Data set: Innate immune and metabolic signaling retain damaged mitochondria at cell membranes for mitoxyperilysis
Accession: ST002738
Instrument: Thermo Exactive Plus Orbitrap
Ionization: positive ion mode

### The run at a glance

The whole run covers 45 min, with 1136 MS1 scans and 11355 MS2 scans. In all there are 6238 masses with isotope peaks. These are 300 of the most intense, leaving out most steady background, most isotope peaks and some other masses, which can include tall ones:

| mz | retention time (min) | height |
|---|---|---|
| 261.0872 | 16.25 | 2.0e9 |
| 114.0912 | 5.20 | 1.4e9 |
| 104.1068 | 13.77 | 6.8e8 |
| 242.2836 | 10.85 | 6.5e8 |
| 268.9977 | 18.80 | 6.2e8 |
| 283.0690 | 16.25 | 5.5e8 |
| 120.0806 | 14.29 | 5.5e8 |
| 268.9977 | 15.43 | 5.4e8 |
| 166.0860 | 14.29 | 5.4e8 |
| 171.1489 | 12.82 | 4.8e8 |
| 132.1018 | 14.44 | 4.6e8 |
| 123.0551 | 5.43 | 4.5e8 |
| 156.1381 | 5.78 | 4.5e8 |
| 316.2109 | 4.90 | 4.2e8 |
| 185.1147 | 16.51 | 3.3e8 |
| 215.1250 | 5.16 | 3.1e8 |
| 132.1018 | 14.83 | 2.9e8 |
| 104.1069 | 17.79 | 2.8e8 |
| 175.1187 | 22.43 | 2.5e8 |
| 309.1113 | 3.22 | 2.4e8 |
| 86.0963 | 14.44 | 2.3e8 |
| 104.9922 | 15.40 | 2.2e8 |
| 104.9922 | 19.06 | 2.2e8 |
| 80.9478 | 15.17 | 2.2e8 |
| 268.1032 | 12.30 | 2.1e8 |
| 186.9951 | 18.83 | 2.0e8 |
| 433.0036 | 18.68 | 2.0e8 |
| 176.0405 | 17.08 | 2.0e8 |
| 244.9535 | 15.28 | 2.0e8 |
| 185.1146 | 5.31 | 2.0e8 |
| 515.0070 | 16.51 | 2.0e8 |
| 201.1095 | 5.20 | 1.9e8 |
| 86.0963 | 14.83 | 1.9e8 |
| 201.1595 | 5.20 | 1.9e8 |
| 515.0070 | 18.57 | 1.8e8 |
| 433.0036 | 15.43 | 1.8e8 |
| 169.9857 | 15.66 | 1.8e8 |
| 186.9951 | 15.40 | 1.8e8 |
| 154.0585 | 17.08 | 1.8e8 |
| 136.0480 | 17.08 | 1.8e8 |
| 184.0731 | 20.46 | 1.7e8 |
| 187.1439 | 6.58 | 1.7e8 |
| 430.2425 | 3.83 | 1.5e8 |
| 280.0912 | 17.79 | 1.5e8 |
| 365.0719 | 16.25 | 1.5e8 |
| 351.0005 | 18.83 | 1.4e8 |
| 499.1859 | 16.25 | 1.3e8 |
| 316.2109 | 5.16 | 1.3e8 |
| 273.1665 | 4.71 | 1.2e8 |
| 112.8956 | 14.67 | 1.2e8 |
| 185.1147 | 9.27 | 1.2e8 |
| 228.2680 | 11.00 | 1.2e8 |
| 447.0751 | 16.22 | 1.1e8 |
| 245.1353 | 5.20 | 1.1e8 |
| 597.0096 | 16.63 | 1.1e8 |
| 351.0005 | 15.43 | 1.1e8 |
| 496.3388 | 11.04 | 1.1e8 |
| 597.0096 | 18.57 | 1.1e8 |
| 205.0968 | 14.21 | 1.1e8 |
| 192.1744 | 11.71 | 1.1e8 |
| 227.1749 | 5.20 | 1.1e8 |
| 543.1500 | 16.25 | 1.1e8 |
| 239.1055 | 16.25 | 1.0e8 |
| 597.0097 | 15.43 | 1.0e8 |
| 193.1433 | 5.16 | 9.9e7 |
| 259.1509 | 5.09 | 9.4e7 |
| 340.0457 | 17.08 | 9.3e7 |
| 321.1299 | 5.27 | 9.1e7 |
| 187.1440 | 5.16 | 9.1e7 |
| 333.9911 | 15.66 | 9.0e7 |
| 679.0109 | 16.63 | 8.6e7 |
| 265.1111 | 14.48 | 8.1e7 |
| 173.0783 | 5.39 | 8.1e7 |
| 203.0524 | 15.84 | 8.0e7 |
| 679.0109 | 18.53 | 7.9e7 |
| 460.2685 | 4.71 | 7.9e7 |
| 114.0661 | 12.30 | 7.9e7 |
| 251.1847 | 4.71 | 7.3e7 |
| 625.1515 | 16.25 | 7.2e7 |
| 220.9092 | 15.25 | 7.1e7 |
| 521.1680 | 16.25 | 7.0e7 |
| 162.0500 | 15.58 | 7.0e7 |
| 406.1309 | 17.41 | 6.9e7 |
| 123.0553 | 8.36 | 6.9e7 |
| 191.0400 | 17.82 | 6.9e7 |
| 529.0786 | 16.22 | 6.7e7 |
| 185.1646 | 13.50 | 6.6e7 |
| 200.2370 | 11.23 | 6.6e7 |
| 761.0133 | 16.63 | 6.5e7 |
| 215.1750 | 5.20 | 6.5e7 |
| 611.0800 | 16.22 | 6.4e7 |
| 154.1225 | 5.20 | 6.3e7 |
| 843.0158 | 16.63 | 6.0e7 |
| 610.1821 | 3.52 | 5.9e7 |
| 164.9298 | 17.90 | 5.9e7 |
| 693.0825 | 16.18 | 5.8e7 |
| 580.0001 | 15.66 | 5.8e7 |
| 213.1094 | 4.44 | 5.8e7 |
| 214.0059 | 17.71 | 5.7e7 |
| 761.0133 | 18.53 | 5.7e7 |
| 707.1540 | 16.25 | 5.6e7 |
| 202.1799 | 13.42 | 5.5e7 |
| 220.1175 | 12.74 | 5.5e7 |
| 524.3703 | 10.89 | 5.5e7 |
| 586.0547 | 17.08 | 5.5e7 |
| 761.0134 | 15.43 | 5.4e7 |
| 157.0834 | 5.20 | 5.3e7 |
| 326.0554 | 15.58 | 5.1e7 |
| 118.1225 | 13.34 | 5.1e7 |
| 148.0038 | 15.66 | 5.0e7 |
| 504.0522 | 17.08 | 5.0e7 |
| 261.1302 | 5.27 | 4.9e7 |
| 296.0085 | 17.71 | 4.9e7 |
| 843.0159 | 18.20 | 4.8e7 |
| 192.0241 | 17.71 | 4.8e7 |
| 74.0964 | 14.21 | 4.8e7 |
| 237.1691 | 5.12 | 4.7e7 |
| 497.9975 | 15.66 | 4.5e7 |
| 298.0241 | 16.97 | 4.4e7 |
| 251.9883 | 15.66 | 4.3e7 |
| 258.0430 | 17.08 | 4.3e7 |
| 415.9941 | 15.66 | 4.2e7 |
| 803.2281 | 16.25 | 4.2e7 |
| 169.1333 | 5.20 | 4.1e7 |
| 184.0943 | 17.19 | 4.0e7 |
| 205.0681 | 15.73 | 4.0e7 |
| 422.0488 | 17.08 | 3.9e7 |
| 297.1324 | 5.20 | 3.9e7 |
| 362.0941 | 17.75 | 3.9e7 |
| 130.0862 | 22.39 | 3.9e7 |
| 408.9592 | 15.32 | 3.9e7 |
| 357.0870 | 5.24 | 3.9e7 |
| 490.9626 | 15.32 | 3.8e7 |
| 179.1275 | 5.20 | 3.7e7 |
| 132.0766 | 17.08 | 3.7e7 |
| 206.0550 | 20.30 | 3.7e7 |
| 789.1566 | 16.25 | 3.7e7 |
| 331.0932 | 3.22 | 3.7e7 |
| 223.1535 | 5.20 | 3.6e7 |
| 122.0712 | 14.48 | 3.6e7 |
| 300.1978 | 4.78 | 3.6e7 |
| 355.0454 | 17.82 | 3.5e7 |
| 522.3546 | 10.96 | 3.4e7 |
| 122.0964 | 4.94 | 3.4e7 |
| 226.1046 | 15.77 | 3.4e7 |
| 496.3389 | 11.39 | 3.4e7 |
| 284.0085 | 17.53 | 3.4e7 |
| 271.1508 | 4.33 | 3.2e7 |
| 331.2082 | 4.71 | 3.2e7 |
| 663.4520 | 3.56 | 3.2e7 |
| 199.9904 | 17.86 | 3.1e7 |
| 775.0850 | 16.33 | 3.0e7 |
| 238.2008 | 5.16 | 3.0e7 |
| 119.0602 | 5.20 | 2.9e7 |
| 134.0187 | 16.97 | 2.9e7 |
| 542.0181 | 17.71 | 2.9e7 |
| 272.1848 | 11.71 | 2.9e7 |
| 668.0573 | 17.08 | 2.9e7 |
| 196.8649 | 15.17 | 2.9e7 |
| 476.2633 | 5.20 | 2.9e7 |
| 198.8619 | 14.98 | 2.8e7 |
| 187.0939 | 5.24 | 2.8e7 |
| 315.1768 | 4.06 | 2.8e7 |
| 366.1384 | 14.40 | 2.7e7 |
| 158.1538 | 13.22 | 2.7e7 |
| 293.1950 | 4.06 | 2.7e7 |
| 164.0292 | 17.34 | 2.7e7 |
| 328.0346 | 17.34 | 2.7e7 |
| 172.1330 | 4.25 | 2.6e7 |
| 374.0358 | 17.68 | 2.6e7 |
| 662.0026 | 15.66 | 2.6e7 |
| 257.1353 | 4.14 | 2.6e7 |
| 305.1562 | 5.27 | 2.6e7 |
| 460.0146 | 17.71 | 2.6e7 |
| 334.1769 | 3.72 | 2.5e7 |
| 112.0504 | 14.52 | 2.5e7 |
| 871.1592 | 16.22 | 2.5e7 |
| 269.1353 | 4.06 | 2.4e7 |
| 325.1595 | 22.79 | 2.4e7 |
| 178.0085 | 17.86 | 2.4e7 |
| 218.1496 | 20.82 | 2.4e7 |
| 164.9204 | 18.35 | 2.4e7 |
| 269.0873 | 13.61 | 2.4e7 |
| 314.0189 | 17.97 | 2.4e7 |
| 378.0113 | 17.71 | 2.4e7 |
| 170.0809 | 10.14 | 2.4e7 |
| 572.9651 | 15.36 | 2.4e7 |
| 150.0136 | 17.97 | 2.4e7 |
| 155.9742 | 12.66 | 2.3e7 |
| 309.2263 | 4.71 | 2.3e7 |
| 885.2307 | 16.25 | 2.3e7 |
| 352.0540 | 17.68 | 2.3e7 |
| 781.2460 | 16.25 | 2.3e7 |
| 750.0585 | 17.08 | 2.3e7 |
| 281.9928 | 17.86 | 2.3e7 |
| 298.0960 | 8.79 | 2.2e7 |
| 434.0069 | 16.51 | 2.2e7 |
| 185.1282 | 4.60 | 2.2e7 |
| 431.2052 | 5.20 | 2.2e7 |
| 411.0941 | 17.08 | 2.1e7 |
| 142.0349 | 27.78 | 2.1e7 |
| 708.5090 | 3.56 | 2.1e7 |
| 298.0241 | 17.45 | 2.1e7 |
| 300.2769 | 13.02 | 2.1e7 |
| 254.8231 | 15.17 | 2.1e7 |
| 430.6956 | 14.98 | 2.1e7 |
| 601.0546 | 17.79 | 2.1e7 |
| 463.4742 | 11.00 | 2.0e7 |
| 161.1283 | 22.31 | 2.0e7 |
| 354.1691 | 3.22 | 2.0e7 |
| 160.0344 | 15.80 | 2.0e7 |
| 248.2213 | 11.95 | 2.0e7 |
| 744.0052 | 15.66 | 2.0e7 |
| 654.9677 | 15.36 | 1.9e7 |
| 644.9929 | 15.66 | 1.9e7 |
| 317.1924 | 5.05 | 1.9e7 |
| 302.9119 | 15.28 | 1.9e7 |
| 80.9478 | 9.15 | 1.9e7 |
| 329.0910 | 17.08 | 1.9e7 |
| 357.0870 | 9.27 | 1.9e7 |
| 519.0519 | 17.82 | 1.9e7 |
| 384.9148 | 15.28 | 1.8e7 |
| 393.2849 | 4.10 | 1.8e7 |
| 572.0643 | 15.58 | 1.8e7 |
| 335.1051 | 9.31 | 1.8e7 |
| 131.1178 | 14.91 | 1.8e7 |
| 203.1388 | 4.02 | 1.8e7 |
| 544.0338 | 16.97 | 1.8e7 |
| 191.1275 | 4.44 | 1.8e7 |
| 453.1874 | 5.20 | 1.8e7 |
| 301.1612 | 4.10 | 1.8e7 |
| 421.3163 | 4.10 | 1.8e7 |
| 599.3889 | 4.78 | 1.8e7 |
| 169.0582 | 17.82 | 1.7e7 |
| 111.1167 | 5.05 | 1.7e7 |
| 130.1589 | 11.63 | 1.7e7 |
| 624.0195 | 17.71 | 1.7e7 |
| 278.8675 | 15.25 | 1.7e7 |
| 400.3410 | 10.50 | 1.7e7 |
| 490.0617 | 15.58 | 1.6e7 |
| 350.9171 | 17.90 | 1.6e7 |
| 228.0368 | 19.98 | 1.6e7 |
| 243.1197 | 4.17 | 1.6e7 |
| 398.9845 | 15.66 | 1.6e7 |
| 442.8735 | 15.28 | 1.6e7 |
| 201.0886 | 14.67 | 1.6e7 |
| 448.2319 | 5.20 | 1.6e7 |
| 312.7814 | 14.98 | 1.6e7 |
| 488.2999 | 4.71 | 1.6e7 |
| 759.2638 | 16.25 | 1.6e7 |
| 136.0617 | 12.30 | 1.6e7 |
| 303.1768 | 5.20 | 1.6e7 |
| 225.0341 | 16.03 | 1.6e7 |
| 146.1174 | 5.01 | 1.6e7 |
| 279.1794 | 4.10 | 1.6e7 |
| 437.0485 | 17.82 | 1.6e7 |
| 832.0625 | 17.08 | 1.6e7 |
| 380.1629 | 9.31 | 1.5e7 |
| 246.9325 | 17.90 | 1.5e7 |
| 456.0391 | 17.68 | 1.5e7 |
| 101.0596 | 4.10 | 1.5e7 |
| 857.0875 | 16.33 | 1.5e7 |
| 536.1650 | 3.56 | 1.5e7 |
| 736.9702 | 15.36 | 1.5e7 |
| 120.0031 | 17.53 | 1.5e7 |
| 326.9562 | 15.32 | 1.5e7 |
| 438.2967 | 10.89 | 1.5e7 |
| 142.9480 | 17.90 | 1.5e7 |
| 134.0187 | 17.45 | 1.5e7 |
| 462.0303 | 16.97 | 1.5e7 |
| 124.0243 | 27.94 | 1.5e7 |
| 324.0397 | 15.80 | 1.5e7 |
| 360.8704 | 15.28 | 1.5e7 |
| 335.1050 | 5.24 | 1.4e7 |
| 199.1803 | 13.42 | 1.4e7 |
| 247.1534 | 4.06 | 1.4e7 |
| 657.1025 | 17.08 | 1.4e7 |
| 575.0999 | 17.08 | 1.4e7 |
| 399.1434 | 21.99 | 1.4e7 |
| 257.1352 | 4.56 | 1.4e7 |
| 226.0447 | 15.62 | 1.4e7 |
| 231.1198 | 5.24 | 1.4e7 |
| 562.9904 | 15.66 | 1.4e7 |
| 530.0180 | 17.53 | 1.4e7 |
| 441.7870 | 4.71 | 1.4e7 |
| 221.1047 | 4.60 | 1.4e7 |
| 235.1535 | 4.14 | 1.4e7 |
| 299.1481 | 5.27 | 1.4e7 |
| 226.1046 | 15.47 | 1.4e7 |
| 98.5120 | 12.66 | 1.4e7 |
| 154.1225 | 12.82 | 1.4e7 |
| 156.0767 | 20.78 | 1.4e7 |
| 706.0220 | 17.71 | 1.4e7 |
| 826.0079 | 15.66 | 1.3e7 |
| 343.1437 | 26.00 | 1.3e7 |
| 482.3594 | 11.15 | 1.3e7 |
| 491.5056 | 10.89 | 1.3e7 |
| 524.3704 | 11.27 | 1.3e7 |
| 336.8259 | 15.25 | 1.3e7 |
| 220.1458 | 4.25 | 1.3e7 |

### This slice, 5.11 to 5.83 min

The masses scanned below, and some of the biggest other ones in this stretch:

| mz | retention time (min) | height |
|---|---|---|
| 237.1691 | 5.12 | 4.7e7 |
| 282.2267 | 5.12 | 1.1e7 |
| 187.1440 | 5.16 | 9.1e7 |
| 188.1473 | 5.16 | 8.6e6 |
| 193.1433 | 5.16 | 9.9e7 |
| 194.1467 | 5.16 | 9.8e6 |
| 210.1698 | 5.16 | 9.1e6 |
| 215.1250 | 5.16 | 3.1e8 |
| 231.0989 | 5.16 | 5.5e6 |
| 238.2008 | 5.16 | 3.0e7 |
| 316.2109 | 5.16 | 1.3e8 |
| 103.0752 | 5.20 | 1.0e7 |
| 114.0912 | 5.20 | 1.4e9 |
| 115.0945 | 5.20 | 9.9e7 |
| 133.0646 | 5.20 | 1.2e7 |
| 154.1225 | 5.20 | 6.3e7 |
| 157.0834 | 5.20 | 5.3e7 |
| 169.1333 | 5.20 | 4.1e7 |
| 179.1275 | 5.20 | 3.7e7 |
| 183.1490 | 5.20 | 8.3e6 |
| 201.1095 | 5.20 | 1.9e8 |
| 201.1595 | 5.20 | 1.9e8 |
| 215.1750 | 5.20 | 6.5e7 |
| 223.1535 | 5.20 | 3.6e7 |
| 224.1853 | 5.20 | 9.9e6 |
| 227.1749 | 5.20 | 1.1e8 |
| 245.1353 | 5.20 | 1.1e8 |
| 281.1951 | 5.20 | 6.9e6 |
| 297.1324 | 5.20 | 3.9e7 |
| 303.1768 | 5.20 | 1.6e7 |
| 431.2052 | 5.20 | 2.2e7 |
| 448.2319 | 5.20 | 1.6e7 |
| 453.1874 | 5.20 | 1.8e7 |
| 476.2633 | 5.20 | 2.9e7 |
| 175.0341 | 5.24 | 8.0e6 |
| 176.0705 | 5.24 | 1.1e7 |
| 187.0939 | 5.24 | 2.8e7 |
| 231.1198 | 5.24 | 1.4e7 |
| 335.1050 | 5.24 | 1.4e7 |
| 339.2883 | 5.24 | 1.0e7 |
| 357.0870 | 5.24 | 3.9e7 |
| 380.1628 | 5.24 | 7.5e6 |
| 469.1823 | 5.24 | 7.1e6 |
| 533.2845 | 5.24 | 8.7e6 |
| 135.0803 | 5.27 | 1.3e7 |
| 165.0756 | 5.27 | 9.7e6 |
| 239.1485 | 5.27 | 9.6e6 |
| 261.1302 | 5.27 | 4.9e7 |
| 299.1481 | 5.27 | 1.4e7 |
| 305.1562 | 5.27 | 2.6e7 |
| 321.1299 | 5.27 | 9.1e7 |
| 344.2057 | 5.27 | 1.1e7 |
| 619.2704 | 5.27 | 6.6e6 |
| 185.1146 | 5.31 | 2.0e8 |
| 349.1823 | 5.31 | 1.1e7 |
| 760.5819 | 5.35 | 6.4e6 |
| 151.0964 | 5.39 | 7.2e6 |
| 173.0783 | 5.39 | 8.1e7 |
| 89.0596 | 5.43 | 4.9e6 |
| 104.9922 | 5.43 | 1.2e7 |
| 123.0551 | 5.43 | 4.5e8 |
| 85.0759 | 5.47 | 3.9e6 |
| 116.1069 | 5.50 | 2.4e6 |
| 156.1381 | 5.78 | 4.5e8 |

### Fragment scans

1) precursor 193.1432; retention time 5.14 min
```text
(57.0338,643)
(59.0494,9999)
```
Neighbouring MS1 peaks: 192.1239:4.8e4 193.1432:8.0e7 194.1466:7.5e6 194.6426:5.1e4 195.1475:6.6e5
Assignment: The ion is C9H21O4+. Estimated probability 0.97.
Chance of each structure for C9H20O4 [M+H]+:
  2-[2-(2-hydroxypropoxy)propoxy]propan-1-ol, CC(O)COC(C)COC(C)CO, p=0.13
  2-[2-(3-hydroxypropoxy)propoxy]propan-1-ol, CC(CO)OCC(C)OCCCO, p=0.03
  other, p=0.84
Peak formulas, by exact mass:
  m/z 57.0338 C3H5O+
  m/z 59.0494 C3H7O+

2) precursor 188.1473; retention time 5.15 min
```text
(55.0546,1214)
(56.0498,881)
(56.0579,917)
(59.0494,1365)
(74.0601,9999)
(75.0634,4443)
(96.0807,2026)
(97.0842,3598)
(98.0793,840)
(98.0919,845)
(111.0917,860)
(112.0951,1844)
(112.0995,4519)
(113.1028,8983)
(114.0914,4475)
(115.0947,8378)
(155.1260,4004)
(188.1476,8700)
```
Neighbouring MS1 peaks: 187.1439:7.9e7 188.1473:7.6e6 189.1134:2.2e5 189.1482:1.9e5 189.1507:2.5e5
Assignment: The ion is C9H19N2O2+. The selected precursor is its M+1 isotope peak.

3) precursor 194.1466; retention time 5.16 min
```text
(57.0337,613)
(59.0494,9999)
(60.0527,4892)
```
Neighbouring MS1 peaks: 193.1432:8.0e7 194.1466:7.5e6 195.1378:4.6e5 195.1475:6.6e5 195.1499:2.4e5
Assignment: The ion is C9H21O4+. The selected precursor is its M+1 isotope peak. Estimated probability 0.95.

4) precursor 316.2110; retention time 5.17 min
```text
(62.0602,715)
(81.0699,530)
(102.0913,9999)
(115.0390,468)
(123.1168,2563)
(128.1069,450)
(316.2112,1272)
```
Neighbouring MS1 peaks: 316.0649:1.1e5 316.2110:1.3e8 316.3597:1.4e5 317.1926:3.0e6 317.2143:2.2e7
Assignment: Ion C16H30NO5+, likely [M+H]+ of C16H29NO5; structure open. Estimated probability 0.91.
Chance of each structure for C16H29NO5 [M+H]+:
  COC(=O)CCC(=O)OCCN1C(C)(C)CC(O)CC1(C)C, p=0.10
  CC1(C)CC(OC(=O)CCCC(=O)O)CC(C)(C)N1CCO (in silico), p=0.03
  COC(=O)CCC(=O)OC1CC(C)(C)N(CCO)C(C)(C)C1 (in silico), p=0.03
  other, p=0.84
Peak formulas, by exact mass:
  m/z 62.0602 C2H8NO+
  m/z 81.0699 C6H9+
  m/z 102.0913 C5H12NO+
  m/z 115.0390 C5H7O3+
  m/z 123.1168 C9H15+
  m/z 128.1069 C7H14NO+
  m/z 316.2112 C16H30NO5+ (precursor)

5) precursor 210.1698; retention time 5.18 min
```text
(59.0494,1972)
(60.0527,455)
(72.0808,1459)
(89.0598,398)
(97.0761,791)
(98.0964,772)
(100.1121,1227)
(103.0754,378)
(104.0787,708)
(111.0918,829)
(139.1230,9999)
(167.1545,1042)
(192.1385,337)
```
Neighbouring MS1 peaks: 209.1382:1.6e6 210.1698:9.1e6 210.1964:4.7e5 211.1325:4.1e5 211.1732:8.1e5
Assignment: Appears at about the same time as scan 1, and the two masses fit one molecule, C9H20O4, as [M+H]+ there and [M+NH4]+ here. That would make the ion C9H24NO4+.

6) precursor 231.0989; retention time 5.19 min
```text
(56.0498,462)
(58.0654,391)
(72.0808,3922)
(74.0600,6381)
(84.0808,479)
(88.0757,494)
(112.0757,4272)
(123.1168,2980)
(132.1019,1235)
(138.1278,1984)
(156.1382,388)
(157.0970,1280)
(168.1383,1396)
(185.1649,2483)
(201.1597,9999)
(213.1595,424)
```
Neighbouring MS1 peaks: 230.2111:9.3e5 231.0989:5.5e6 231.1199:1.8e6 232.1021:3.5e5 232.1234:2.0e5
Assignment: Comes out with scan 5, and together they fit one molecule, C9H20O4, as [M+NH4]+ there and [M+K]+ here. The ion is then C9H20KO4+.

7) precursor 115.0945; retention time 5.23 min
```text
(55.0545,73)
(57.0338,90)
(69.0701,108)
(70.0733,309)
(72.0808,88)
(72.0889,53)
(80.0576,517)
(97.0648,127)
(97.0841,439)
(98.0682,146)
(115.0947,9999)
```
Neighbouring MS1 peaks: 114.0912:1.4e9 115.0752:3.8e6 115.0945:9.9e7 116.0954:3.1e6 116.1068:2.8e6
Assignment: The ion is C6H12NO+. The selected precursor is its M+1 isotope peak.

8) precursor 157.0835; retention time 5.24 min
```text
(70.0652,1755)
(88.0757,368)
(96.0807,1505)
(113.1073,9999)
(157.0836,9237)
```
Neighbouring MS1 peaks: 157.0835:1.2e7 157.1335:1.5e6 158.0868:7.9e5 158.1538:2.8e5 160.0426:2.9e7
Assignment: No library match. Formula: undetermined.

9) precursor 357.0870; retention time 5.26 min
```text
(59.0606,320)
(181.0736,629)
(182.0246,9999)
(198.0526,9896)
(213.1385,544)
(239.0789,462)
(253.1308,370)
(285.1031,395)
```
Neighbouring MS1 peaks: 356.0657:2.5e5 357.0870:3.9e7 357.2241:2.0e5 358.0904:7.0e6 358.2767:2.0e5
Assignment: Likely Penicillin G, CC1(C)SC2C(NC(=O)Cc3ccccc3)C(=O)N2C1C(=O)O or a close isomer (C16H18N2O4S, [M+Na]+). Estimated probability 0.89.
Peak formulas, by exact mass:
  m/z 181.0736 C10H10N2Na+
  m/z 198.0526 C10H9NNaO2+
  m/z 213.1385 C14H17N2+
  m/z 239.0789 C12H12N2NaO2+

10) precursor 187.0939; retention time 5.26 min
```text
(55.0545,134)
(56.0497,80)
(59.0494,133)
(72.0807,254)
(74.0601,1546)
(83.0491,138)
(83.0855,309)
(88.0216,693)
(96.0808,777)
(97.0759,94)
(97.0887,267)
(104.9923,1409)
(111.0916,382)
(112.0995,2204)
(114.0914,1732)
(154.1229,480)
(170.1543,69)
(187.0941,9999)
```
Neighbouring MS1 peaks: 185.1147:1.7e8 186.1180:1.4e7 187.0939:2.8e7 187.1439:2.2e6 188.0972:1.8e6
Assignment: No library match. Formula: undetermined. Low-mass fragments fit 114.0914 C6H12NO+, 111.0916 C6H11N2+, 96.0808 C6H10N+, 59.0494 C3H7O+.

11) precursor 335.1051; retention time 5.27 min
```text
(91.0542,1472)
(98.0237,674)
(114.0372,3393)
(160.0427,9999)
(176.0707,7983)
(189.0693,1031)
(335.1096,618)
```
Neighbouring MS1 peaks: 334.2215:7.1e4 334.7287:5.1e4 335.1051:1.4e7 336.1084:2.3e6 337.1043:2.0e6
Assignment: Elutes with scan 9, and together they fit one molecule, C16H18N2O4S, as [M+Na]+ there and [M+H]+ here. Penicillin G, C16H18N2O4S, [M+H]+, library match (level 2). SMILES CC1(C)SC2C(NC(=O)Cc3ccccc3)C(=O)N2C1C(=O)O No standard was run, so an isomer is possible.
Peak formulas, by exact mass:
  m/z 91.0542 C7H7+ benzyl/tropylium
  m/z 98.0237 C4H4NO2+
  m/z 114.0372 C5H8NS+
  m/z 160.0427 C6H10NO2S+
  m/z 176.0707 C10H10NO2+
  m/z 335.1096 C16H19N2O4S+ (precursor)

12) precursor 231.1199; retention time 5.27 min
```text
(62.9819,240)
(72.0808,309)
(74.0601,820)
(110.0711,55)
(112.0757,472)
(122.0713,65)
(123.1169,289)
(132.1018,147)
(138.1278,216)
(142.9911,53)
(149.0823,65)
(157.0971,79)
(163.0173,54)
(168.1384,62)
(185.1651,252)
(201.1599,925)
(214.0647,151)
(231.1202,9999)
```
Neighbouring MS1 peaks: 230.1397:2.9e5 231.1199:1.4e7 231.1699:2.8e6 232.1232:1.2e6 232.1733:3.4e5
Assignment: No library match. Formula: undetermined. Low-mass fragments fit 157.0971 C7H13N2O2+, 149.0823 C7H9N4+, 138.1278 C9H16N+, 122.0713 C6H8N3+, 112.0757 C6H10NO+, 110.0711 C5H8N3+, 74.0601 C3H8NO+, 72.0808 C4H10N+.

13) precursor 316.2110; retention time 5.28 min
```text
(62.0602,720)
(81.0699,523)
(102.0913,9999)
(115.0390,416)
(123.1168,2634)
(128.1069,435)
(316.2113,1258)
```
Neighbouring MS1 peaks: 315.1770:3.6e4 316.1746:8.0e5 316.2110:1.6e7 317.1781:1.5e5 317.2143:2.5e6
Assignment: Ion C16H30NO5+, likely [M+H]+ of C16H29NO5; structure open. Estimated probability 0.91.
Chance of each structure for C16H29NO5 [M+H]+:
  COC(=O)CCC(=O)OCCN1C(C)(C)CC(O)CC1(C)C, p=0.10
  CC1(C)CC(OC(=O)CCCC(=O)O)CC(C)(C)N1CCO (in silico), p=0.03
  COC(=O)CCC(=O)OC1CC(C)(C)N(CCO)C(C)(C)C1 (in silico), p=0.03
  other, p=0.84
Peak formulas, by exact mass:
  m/z 62.0602 C2H8NO+
  m/z 81.0699 C6H9+
  m/z 102.0913 C5H12NO+
  m/z 115.0390 C5H7O3+
  m/z 123.1168 C9H15+
  m/z 128.1069 C7H14NO+
  m/z 316.2113 C16H30NO5+ (precursor)

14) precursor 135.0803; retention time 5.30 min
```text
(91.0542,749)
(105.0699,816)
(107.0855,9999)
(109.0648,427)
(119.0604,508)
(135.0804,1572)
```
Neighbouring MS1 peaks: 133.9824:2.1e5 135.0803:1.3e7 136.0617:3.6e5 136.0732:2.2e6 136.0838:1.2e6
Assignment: Ion C9H11O+, likely [M+H]+ of C9H10O; structure open. Estimated probability 0.88.
Chance of each structure for C9H10O [M+H]+:
  3,4-Dimethylbenzaldehyde, Cc1ccc(C=O)cc1C, p=0.15
  2,4-Dimethylbenzaldehyde, Cc1ccc(C=O)c(C)c1, p=0.07
  3,5-Dimethylbenzaldehyde, Cc1cc(C)cc(C=O)c1, p=0.04
  other, p=0.74
Peak formulas, by exact mass:
  m/z 91.0542 C7H7+ (loss of C2H4O)
  m/z 105.0699 C8H9+ (loss of CH2O)
  m/z 107.0855 C8H11+ (loss of CO)
  m/z 109.0648 C7H9O+ (loss of C2H2)
  m/z 135.0804 C9H11O+ (precursor)

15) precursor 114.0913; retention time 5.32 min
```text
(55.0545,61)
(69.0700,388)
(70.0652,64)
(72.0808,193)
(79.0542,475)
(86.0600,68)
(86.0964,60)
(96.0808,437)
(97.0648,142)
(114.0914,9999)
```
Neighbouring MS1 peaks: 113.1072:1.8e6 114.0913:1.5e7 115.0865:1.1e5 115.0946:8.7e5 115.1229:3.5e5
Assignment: The ion is C6H12NO+. Estimated probability 1.00.
Peak formulas, by exact mass:
  m/z 55.0545 C4H7+ (loss of C2H5NO)
  m/z 69.0700 C5H9+ (loss of CH3NO)
  m/z 70.0652 C4H8N+ (loss of C2H4O)
  m/z 72.0808 C4H10N+ (loss of C2H2O)
  m/z 79.0542 C6H7+ (loss of H2O + NH3)
  m/z 86.0600 C4H8NO+ (loss of C2H4)
  m/z 86.0964 C5H12N+ (loss of CO)
  m/z 96.0808 C6H10N+ (loss of H2O)
  m/z 97.0648 C6H9O+ (loss of NH3)
  m/z 114.0914 C6H12NO+ (precursor)

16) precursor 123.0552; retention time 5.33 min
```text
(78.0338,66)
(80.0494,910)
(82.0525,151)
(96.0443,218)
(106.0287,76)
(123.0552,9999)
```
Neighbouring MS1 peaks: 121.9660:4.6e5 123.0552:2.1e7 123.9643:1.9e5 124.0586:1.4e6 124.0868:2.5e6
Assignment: The ion is C6H7N2O+. Estimated probability 1.00.
Peak formulas, by exact mass:
  m/z 78.0338 C5H4N+ (loss of CH3NO)
  m/z 80.0494 C5H6N+ (loss of HNCO)
  m/z 96.0443 C5H6NO+ (loss of HCN)
  m/z 106.0287 C6H4NO+ (loss of NH3)
  m/z 123.0552 C6H7N2O+ (precursor)

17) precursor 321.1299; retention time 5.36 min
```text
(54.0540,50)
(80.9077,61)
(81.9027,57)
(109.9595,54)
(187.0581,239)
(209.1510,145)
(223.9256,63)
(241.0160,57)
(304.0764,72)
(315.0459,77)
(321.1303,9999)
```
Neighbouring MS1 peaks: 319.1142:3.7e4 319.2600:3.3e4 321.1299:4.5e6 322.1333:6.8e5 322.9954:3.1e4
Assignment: Best ion formula, uncertain: C15H22NaO6+.

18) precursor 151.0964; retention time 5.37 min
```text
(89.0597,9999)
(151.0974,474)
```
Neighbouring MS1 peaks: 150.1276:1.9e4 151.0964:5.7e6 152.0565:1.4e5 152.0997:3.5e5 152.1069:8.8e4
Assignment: [M+H]+ of C6H14O4, probably Triethylene glycol, OCCOCCOCCO. Estimated probability 0.81.
Chance of each structure for C6H14O4 [M+H]+:
  Triethylene glycol, OCCOCCOCCO, p=0.81
  other, p=0.19
Peak formulas, by exact mass:
  m/z 89.0597 C4H9O2+ (*CCOCCO)
  m/z 151.0974 C6H15O4+ (precursor)

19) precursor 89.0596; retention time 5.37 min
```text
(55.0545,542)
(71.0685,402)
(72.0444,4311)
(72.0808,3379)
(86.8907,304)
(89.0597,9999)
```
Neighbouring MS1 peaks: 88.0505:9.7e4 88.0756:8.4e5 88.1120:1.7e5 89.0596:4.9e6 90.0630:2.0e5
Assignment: Best ion formula, uncertain: C4H9O2+. May be an in-source fragment.

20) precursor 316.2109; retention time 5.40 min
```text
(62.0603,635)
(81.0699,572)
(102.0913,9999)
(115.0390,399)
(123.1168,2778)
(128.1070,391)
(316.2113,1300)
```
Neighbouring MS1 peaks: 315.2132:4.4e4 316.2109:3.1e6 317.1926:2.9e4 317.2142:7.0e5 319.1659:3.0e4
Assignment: Ion C16H30NO5+, likely [M+H]+ of C16H29NO5; structure open. Estimated probability 0.91.
Chance of each structure for C16H29NO5 [M+H]+:
  COC(=O)CCC(=O)OCCN1C(C)(C)CC(O)CC1(C)C, p=0.10
  CC1(C)CC(OC(=O)CCCC(=O)O)CC(C)(C)N1CCO (in silico), p=0.03
  COC(=O)CCC(=O)OC1CC(C)(C)N(CCO)C(C)(C)C1 (in silico), p=0.03
  other, p=0.84
Peak formulas, by exact mass:
  m/z 62.0603 C2H8NO+
  m/z 81.0699 C6H9+
  m/z 102.0913 C5H12NO+
  m/z 123.1168 C9H15+
  m/z 316.2113 C16H30NO5+ (precursor)

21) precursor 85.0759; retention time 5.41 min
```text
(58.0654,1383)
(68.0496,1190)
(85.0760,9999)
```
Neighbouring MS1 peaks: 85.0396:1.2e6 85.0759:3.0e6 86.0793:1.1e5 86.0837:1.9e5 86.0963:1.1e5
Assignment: Ion C4H9N2+, likely [M+H]+ of C4H8N2; structure open. Estimated probability 0.71.
Chance of each structure for C4H8N2 [M+H]+:
  4-aminobutanenitrile, N#CCCCN, p=0.06
  2-methylpropane-1,3-diimine, CC(C=N)C=N, p=0.04
  other, p=0.90
Peak formulas, by exact mass:
  m/z 58.0654 C3H8N+ (loss of HCN)
  m/z 68.0496 C4H6N+ (loss of NH3)
  m/z 85.0760 C4H9N2+ (precursor)

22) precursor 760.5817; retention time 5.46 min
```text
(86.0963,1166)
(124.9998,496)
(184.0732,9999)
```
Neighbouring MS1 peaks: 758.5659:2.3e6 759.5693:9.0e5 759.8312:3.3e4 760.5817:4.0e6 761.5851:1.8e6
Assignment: Lipid: PC 34:1 (C42H82NO8P, [M+H]+). Only the total of carbons and double bonds is known.
Peak formulas, by exact mass:
  m/z 86.0963 C5H12N+
  m/z 124.9998 C2H6O4P+
  m/z 184.0732 C5H15NO4P+

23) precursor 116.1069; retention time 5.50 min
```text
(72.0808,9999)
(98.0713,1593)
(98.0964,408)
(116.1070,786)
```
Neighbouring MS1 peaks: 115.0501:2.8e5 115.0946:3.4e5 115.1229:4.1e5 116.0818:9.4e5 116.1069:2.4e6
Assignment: The ion is C6H14NO+. Estimated probability 1.00.
Peak formulas, by exact mass:
  m/z 72.0808 C4H10N+ (loss of C2H4O)
  m/z 98.0964 C6H12N+ (loss of H2O)
  m/z 116.1070 C6H14NO+ (precursor)

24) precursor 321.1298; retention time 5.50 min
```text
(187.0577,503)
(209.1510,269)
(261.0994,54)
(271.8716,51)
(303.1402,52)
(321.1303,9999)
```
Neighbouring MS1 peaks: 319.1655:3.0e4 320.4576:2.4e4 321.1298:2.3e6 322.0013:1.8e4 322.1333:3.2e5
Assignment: The ion is C15H22NaO6+. Estimated probability 0.92.
Peak formulas, by exact mass:
  m/z 187.0577 C6H12NaO5+
  m/z 321.1303 C15H22NaO6+ (precursor)

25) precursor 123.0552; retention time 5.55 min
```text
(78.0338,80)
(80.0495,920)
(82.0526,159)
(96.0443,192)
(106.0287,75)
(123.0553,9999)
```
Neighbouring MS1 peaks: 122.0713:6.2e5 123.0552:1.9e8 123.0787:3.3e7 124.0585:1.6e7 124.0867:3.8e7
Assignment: The ion is C6H7N2O+. Estimated probability 1.00. Likely class: Pyridines and derivatives.
Peak formulas, by exact mass:
  m/z 78.0338 C5H4N+ (loss of CH3NO)
  m/z 80.0495 C5H6N+ (loss of HNCO)
  m/z 96.0443 C5H6NO+ (loss of HCN)
  m/z 106.0287 C6H4NO+ (loss of NH3)
  m/z 123.0553 C6H7N2O+ (precursor)

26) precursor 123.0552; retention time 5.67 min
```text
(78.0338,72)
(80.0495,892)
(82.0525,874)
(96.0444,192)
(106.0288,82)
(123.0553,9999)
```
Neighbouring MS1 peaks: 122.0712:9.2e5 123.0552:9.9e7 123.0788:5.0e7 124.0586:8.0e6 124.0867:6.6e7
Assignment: The ion is C6H7N2O+. Estimated probability 1.00.
Peak formulas, by exact mass:
  m/z 78.0338 C5H4N+ (loss of CH3NO)
  m/z 80.0495 C5H6N+ (loss of HNCO)
  m/z 96.0444 C5H6NO+ (loss of HCN)
  m/z 106.0288 C6H4NO+ (loss of NH3)
  m/z 123.0553 C6H7N2O+ (precursor)

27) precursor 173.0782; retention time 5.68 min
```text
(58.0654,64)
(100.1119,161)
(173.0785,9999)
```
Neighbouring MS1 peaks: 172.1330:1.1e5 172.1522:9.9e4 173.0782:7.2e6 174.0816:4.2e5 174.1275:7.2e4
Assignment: This mass peaks at the same time as that of scan 18, and together they fit one molecule, C6H14O4, as [M+H]+ there and [M+Na]+ here. That would make the ion C6H14NaO4+.

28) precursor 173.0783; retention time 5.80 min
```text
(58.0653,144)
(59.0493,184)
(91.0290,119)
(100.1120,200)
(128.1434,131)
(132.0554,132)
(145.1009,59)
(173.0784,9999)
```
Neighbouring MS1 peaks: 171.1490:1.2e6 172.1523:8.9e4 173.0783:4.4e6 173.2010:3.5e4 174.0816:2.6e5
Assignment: This mass peaks at the same time as that of scan 18, and together they fit one molecule, C6H14O4, as [M+H]+ there and [M+Na]+ here. So this ion is probably C6H14NaO4+.

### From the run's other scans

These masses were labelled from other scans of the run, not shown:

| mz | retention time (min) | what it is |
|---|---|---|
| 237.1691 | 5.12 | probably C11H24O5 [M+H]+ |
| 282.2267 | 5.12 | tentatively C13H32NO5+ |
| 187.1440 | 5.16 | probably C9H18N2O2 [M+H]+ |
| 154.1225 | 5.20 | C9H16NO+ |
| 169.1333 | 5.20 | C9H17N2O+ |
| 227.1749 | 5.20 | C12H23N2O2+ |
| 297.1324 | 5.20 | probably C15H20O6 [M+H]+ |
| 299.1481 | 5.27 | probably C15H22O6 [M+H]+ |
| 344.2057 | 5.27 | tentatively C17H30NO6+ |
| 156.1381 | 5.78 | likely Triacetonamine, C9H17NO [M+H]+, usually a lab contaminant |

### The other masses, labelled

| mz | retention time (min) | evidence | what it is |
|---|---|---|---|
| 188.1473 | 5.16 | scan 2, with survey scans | probably an isotope peak of 187.1440 |
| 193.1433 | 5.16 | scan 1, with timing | probably [M+H]+ of the molecule that gives 210.1698 (C9H20O4) |
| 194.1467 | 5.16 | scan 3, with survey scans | probably an isotope peak of 193.1433 |
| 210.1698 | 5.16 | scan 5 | probably C9H20O4 [M+NH4]+ (the spectrum may be mixed) |
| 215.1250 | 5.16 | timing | probably [M+Na]+ of the molecule that gives 210.1698 (C9H20O4) |
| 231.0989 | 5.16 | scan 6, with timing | probably [M+K]+ of the molecule that gives 210.1698 (C9H20O4) |
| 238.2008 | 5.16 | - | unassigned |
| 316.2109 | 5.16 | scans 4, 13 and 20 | probably C16H29NO5 [M+H]+ |
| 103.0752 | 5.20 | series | likely a PEG-type polymer or detergent, in a series 44.026 Da apart in neutral mass |
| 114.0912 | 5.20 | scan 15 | C6H12NO+ |
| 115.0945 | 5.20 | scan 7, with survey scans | probably an isotope peak of 114.0912 |
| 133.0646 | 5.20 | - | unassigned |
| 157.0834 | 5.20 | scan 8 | unassigned |
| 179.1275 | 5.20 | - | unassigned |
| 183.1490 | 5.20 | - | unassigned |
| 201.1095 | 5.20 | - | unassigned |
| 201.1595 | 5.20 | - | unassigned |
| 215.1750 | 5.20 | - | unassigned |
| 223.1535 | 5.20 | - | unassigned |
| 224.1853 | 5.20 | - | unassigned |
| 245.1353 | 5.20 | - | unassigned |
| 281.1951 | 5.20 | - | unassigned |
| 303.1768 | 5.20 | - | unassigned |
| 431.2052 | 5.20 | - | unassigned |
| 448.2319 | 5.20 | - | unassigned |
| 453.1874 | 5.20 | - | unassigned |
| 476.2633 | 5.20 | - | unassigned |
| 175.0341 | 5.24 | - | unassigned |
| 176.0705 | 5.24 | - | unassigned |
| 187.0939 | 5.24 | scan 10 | unassigned |
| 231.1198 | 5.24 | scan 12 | unassigned |
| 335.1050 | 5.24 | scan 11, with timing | probably [M+H]+ of the molecule that gives 357.0870 (likely Penicillin G or an isomer) |
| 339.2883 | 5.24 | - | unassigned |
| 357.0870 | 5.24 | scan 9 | likely Penicillin G or an isomer, C16H18N2O4S [M+Na]+ |
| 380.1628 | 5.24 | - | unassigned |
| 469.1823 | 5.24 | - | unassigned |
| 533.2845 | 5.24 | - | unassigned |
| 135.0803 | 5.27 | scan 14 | probably C9H10O [M+H]+ |
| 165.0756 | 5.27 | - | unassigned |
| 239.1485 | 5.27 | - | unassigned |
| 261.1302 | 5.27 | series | likely a PEG-type polymer or detergent, in a series 44.026 Da apart in neutral mass |
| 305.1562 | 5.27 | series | likely a PEG-type polymer or detergent, in a series 44.026 Da apart in neutral mass |
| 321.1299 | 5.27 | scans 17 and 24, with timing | probably [M+Na]+ of the molecule that gives 299.1481 (C15H22O6) |
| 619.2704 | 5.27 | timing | probably [2M+Na]+ of the molecule that gives 299.1481 (C15H22O6) |
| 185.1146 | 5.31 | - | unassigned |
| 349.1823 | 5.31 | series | likely a PEG-type polymer or detergent, in a series 44.026 Da apart in neutral mass |
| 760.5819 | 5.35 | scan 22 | PC 34:1, C42H82NO8P [M+H]+ |
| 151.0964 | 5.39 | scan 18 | likely Triethylene glycol, C6H14O4 [M+H]+, usually a lab contaminant |
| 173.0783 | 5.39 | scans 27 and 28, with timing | probably [M+Na]+ of the molecule that gives 151.0964 (likely Triethylene glycol), usually a lab contaminant |
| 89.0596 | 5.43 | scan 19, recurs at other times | tentatively C4H9O2+ (perhaps background, or a peak's tail) |
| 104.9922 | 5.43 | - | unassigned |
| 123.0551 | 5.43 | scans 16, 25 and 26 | C6H7N2O+ |
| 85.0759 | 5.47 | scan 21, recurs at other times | probably C4H8N2 [M+H]+ (perhaps background, or a peak's tail) |
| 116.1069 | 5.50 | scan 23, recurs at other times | C6H14NO+ (perhaps background, or a peak's tail) |

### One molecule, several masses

- At 5.16 min, 4 masses probably come from one molecule, C9H20O4: 210.1698 [M+NH4]+, 193.1433 [M+H]+, 215.1250 [M+Na]+ and 231.0989 [M+K]+.
- At 5.24 min, 2 masses probably come from one molecule, likely Penicillin G or an isomer (C16H18N2O4S): 357.0870 [M+Na]+ and 335.1050 [M+H]+.
- At 5.27 min, 3 masses probably come from one molecule, C15H22O6: 299.1481 [M+H]+, 321.1299 [M+Na]+ and 619.2704 [2M+Na]+.
- At 5.39 min, 2 masses probably come from one molecule, likely Triethylene glycol (C6H14O4), usually a lab contaminant: 151.0964 [M+H]+ and 173.0783 [M+Na]+.